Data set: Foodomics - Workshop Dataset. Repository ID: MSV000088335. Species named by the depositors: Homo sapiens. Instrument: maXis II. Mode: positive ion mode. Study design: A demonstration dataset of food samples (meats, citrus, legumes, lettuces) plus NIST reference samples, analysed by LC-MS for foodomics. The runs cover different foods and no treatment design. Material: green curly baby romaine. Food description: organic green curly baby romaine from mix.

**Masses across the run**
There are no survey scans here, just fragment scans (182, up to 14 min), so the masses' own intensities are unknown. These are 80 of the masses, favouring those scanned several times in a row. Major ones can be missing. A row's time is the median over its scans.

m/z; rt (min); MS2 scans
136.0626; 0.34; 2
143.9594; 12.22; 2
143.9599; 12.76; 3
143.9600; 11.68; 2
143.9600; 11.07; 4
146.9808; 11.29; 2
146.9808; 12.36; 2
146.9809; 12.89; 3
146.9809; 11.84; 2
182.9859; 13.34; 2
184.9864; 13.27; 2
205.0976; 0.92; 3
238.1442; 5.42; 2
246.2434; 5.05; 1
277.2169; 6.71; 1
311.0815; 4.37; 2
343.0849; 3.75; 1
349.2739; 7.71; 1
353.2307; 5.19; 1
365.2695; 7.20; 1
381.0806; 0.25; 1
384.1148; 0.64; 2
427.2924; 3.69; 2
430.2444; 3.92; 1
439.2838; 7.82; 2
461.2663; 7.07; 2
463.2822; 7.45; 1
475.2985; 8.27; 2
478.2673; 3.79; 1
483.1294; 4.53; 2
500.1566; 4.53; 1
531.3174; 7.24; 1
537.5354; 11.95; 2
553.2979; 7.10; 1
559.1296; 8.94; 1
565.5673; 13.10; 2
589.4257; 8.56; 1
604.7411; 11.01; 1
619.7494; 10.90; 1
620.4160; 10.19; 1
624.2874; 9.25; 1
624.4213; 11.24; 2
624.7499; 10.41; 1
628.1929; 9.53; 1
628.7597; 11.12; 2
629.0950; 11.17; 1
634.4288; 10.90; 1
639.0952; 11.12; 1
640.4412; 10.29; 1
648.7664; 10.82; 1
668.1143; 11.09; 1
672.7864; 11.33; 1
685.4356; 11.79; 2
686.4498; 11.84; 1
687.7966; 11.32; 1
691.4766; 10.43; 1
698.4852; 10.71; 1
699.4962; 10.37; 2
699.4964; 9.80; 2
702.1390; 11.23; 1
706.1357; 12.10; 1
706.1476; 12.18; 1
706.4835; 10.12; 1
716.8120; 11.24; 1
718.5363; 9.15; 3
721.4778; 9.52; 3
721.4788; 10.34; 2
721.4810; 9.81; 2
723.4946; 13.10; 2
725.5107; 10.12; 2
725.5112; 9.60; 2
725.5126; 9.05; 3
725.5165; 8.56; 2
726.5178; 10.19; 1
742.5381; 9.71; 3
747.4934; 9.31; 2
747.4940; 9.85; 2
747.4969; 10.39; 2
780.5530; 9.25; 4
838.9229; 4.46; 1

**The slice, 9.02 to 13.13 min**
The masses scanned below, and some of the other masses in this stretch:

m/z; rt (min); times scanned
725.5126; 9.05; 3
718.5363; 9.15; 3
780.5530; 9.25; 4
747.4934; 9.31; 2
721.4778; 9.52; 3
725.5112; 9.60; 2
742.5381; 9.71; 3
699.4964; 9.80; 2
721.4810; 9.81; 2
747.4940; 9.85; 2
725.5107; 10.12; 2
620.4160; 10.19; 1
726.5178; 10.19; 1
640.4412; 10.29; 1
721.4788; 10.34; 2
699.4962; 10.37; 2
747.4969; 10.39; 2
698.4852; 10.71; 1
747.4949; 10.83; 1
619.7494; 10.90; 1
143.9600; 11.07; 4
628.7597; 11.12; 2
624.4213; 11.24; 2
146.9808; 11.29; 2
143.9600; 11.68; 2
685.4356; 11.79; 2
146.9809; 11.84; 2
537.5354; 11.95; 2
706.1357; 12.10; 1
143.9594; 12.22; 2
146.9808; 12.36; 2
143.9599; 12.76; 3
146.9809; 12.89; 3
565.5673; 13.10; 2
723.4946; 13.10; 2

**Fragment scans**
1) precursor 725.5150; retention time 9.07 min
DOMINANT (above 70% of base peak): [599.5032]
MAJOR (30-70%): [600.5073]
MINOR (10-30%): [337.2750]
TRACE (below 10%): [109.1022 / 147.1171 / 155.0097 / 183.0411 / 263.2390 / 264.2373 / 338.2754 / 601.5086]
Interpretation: C41H74O8P+; most likely C41H73O8P as [M+H]+. No structure assigned. (p = 0.98).
Peak formulas, by exact mass:
  m/z 109.1022 C8H13+
  m/z 147.1171 C11H15+
  m/z 183.0411 C5H12O5P+
  m/z 263.2390 C18H31O+
  m/z 337.2750 C21H37O3+
  m/z 599.5032 C39H67O4+

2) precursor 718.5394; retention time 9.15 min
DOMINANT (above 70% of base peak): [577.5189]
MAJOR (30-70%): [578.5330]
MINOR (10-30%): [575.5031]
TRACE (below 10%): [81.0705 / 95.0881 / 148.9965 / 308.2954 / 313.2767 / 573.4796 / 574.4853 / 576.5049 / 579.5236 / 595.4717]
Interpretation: phosphatidylethanolamine; PE 34:1; C39H76NO8P; [M+H]+. Only the total of carbons and double bonds is known.
Peak formulas, by exact mass:
  m/z 81.0705 C6H9+
  m/z 308.2954 C20H38NO+
  m/z 574.4853 C36H64NO4+
  m/z 575.5031 C37H67O4+
  m/z 577.5189 C37H69O4+
  m/z 595.4717 C32H68O7P+

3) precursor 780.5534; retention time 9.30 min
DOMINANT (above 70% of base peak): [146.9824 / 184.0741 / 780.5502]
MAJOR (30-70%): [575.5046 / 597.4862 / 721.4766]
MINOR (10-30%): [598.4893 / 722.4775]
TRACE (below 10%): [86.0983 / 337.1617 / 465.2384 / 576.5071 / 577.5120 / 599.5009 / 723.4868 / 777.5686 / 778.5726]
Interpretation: Tentative composition C42H80NNaO8P+. (p = 0.62). Class: Glycerophospholipids.
Peak formulas, by exact mass:
  m/z 146.9824 C2H5NaO4P+
  m/z 465.2384 C23H39NaO6P+
  m/z 599.5009 C37H68NaO4+
  m/z 721.4766 C39H71NaO8P+
  m/z 780.5502 C42H80NNaO8P+ (precursor)

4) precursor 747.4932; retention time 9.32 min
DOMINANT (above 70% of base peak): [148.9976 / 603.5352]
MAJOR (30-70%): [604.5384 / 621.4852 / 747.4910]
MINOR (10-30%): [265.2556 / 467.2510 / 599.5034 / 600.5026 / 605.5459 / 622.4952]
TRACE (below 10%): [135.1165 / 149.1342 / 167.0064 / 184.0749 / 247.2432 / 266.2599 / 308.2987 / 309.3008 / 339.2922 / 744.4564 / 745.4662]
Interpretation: C41H73NaO8P+; most likely C41H73O8P as [M+Na]+. No structure assigned. (p = 0.95).
Peak formulas, by exact mass:
  m/z 135.1165 C10H15+
  m/z 148.9976 C2H7NaO4P+
  m/z 247.2432 C18H31+
  m/z 339.2922 C21H39O3+
  m/z 747.4910 C41H73NaO8P+ (precursor)

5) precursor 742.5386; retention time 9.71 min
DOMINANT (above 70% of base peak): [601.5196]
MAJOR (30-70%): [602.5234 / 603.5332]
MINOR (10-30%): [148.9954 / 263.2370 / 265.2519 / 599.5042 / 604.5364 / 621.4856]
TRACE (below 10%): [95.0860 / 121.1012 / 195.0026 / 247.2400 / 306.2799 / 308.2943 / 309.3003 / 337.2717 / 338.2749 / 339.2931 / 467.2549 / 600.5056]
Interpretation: [M+H]+ of PE 36:3, C41H76NO8P (rule-based lipid annotation).
Peak formulas, by exact mass:
  m/z 95.0860 C7H11+
  m/z 121.1012 C9H13+
  m/z 263.2370 C18H31O+
  m/z 265.2519 C18H33O+
  m/z 306.2799 C20H36NO+
  m/z 308.2943 C20H38NO+
  m/z 599.5042 C39H67O4+
  m/z 601.5196 C39H69O4+
  m/z 603.5332 C39H71O4+
  m/z 621.4856 C34H70O7P+

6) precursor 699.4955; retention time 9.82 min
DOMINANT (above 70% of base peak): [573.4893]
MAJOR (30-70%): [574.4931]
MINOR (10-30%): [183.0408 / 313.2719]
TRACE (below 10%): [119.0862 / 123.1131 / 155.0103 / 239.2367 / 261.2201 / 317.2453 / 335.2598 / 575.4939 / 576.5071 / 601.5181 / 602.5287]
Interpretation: C39H72O8P+; most likely C39H71O8P as [M+H]+. No structure assigned. (p = 0.98). Class: Glycerophospholipids.
Peak formulas, by exact mass:
  m/z 119.0862 C9H11+
  m/z 155.0103 C3H8O5P+
  m/z 239.2367 C16H31O+
  m/z 335.2598 C21H35O3+
  m/z 573.4893 C37H65O4+
  m/z 601.5181 C39H69O4+

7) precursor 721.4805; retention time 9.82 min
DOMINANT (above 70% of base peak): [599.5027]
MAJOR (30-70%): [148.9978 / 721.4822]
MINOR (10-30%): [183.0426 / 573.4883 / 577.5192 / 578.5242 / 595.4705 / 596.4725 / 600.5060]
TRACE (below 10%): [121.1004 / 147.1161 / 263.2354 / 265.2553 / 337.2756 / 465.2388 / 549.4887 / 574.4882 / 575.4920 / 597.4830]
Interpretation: Appears at about the same time as scan 6, and the two masses fit one molecule, C39H71O8P, as [M+H]+ there and [M+Na]+ here. That would make the ion C39H71NaO8P+.
Peak formulas, by exact mass:
  m/z 148.9978 C2H7NaO4P+
  m/z 263.2354 C16H32NaO+
  m/z 337.2756 C21H37O3+
  m/z 465.2388 C23H39NaO6P+
  m/z 599.5027 C37H68NaO4+
  m/z 721.4822 C39H71NaO8P+ (precursor)

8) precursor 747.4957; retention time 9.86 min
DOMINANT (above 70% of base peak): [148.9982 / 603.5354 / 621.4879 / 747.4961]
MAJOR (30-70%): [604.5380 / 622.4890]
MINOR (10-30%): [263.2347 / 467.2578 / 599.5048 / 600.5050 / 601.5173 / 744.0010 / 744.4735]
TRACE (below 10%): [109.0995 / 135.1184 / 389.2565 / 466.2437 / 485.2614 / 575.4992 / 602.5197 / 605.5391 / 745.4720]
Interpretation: C41H73NaO8P+; most likely C41H73O8P as [M+Na]+. No structure assigned. (p = 0.97).
Peak formulas, by exact mass:
  m/z 148.9982 C2H7NaO4P+
  m/z 263.2347 C16H32NaO+
  m/z 467.2578 C25H40O6P+
  m/z 747.4961 C41H73NaO8P+ (precursor)

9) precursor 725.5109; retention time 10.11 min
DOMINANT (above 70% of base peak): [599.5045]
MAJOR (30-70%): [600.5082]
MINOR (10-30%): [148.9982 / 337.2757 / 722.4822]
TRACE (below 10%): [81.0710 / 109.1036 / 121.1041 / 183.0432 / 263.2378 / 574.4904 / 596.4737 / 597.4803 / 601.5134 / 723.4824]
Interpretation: C41H74O8P+; most likely C41H73O8P as [M+H]+. No structure assigned. (p = 0.96).
Peak formulas, by exact mass:
  m/z 81.0710 C6H9+
  m/z 183.0432 C5H12O5P+
  m/z 263.2378 C18H31O+
  m/z 337.2757 C21H37O3+
  m/z 599.5045 C39H67O4+

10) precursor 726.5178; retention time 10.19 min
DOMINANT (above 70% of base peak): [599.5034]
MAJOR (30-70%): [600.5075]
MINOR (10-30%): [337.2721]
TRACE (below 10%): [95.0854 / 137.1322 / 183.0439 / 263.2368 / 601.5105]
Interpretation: [M+H]+ of C41H73O8P; a weak lead is CCC=CCC=CCC=CCCCCCC(=O)OC(COC(=O)CCCCCCCCCC=CCCCCCCCC)COP(=O)(O)OCC or something close to it. What was isolated is the M+1 isotope of that ion. (p = 0.51)

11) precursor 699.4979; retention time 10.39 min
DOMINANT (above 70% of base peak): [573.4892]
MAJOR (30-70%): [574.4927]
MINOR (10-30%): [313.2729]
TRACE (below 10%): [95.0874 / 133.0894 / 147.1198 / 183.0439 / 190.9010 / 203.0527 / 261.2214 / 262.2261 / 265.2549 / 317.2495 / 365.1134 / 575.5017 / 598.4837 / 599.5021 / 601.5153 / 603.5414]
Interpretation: C39H72O8P+; most likely C39H71O8P as [M+H]+. No structure assigned. (p = 0.89).
Peak formulas, by exact mass:
  m/z 183.0439 C12H7O2+
  m/z 261.2214 C18H29O+
  m/z 313.2729 C19H37O3+
  m/z 317.2495 C21H33O2+
  m/z 573.4892 C37H65O4+
  m/z 575.5017 C37H67O4+
  m/z 599.5021 C39H67O4+

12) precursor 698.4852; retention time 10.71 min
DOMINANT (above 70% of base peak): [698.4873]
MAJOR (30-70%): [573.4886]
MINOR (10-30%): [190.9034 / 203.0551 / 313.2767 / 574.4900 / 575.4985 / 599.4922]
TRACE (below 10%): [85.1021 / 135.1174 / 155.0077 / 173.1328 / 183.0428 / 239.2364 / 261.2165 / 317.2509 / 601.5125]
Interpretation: Small ions: 173.1328 C13H17+, 135.1174 C10H15+, 85.1021 C6H13+. No confident formula. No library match.

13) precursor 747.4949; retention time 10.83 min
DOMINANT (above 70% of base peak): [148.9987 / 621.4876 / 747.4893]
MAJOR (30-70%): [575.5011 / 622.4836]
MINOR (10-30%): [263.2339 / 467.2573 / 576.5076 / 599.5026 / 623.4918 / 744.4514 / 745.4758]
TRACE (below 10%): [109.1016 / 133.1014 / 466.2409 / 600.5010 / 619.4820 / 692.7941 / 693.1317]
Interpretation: Small ions: 133.1014 C10H13+, 109.1016 C8H13+. Candidate ion formulas, none certain: C41H73NaO8P+ 0.17. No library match. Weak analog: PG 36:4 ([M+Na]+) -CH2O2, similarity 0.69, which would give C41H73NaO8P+.

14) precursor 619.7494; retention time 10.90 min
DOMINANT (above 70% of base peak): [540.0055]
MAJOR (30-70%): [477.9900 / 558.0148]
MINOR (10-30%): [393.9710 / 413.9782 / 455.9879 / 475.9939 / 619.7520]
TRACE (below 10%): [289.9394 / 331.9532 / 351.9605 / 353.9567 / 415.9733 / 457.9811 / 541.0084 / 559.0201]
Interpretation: Reads as inorganic or metal-containing ion. (p = 0.80)

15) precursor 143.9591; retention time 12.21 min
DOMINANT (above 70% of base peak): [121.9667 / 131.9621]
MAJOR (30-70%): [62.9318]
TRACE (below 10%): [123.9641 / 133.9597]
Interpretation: Reads as inorganic or metal-containing ion. (p = 0.80)

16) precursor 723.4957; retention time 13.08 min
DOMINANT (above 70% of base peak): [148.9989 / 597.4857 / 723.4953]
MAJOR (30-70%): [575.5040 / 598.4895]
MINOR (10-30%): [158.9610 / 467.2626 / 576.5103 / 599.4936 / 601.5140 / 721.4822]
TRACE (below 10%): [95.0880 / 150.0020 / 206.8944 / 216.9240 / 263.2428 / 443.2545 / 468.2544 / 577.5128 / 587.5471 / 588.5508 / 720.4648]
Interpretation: [M+Na]+ of C39H73O8P; a weak lead is CCCCCC=CCC=CCCCCCCCC(=O)OCC(COP(=O)(O)OCC)OC(=O)CCCCCCCCCCCCCCC or something close to it. (p = 0.53)

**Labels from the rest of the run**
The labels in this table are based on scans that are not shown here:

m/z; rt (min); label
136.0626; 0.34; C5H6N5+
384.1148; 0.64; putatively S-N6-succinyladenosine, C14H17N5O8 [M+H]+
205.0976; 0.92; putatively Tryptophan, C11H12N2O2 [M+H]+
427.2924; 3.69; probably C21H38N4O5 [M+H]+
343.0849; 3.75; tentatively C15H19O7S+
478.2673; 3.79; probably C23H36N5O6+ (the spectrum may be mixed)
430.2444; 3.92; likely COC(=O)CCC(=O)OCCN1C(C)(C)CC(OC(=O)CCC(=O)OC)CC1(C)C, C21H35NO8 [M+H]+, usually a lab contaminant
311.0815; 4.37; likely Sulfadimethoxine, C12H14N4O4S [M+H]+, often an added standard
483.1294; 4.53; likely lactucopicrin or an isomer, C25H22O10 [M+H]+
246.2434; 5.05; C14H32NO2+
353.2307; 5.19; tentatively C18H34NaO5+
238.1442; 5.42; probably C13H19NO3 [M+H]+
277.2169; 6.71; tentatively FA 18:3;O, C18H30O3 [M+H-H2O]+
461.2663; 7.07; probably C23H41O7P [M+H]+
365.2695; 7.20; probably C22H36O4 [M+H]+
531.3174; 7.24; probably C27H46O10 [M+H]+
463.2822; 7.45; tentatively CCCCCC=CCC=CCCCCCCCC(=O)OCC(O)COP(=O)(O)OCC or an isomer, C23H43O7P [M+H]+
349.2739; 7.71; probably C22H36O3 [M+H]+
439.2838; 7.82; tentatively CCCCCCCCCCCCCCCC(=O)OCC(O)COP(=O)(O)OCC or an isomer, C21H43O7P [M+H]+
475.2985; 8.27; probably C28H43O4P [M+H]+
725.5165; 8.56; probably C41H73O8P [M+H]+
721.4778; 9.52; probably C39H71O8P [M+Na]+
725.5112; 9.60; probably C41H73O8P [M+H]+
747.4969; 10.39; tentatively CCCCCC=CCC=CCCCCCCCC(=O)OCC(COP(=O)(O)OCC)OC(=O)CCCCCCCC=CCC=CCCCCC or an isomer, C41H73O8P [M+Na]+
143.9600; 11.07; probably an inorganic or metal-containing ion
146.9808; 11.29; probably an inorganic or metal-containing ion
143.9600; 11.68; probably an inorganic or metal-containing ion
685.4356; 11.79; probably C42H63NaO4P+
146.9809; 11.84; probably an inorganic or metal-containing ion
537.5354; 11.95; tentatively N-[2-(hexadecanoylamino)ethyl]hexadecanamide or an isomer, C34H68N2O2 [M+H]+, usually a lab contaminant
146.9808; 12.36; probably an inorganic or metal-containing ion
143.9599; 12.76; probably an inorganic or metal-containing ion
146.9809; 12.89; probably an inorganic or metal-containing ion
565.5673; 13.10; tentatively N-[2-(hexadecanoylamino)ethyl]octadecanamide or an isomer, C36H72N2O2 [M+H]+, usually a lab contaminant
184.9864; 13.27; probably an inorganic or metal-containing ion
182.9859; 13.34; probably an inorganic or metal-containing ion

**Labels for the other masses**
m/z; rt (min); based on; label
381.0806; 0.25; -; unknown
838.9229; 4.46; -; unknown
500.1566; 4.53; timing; probably [M+NH4]+ of the molecule that gives 483.1294 (likely lactucopicrin or an isomer)
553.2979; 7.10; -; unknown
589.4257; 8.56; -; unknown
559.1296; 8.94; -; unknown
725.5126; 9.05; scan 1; probably C41H73O8P [M+H]+
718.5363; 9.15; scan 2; PE 34:1, C39H76NO8P [M+H]+
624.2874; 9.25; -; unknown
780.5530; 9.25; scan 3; tentatively C42H80NNaO8P+
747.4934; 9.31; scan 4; probably C41H73O8P [M+Na]+
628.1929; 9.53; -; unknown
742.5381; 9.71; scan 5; PE 36:3, C41H76NO8P [M+H]+
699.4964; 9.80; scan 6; probably C39H71O8P [M+H]+
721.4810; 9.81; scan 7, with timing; probably [M+Na]+ of the molecule that gives 699.4964 (C39H71O8P)
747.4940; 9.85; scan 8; probably C41H73O8P [M+Na]+
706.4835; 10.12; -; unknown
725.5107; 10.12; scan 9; probably C41H73O8P [M+H]+
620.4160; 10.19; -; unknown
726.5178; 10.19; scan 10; perhaps an isotope peak of C41H74O8P+
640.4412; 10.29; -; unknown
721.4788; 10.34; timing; probably [M+Na]+ of the molecule that gives 699.4962 (C39H71O8P)
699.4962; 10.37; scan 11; probably C39H71O8P [M+H]+
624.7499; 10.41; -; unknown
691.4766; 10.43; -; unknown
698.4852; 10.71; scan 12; unknown
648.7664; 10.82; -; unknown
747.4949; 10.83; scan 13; unknown
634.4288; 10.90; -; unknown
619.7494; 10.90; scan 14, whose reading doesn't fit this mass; unknown
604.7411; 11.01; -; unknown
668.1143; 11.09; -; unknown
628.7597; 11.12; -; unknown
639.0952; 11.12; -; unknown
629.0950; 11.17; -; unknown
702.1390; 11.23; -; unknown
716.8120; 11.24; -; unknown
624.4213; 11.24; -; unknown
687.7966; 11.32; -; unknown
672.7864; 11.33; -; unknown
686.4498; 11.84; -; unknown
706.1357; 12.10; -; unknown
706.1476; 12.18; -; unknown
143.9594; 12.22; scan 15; probably an inorganic or metal-containing ion
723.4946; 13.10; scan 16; tentatively CCCCCC=CCC=CCCCCCCCC(=O)OCC(COP(=O)(O)OCC)OC(=O)CCCCCCCCCCCCCCC or an isomer, C39H73O8P [M+Na]+

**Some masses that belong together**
- At 4.53 min, 2 masses probably come from one molecule, likely lactucopicrin or an isomer (C25H22O10): 483.1294 [M+H]+ and 500.1566 [M+NH4]+.
- At 9.80 min, 2 masses probably come from one molecule, C39H71O8P: 699.4964 [M+H]+ and 721.4810 [M+Na]+.
- At 10.37 min, 2 masses probably come from one molecule, C39H71O8P: 699.4962 [M+H]+ and 721.4788 [M+Na]+.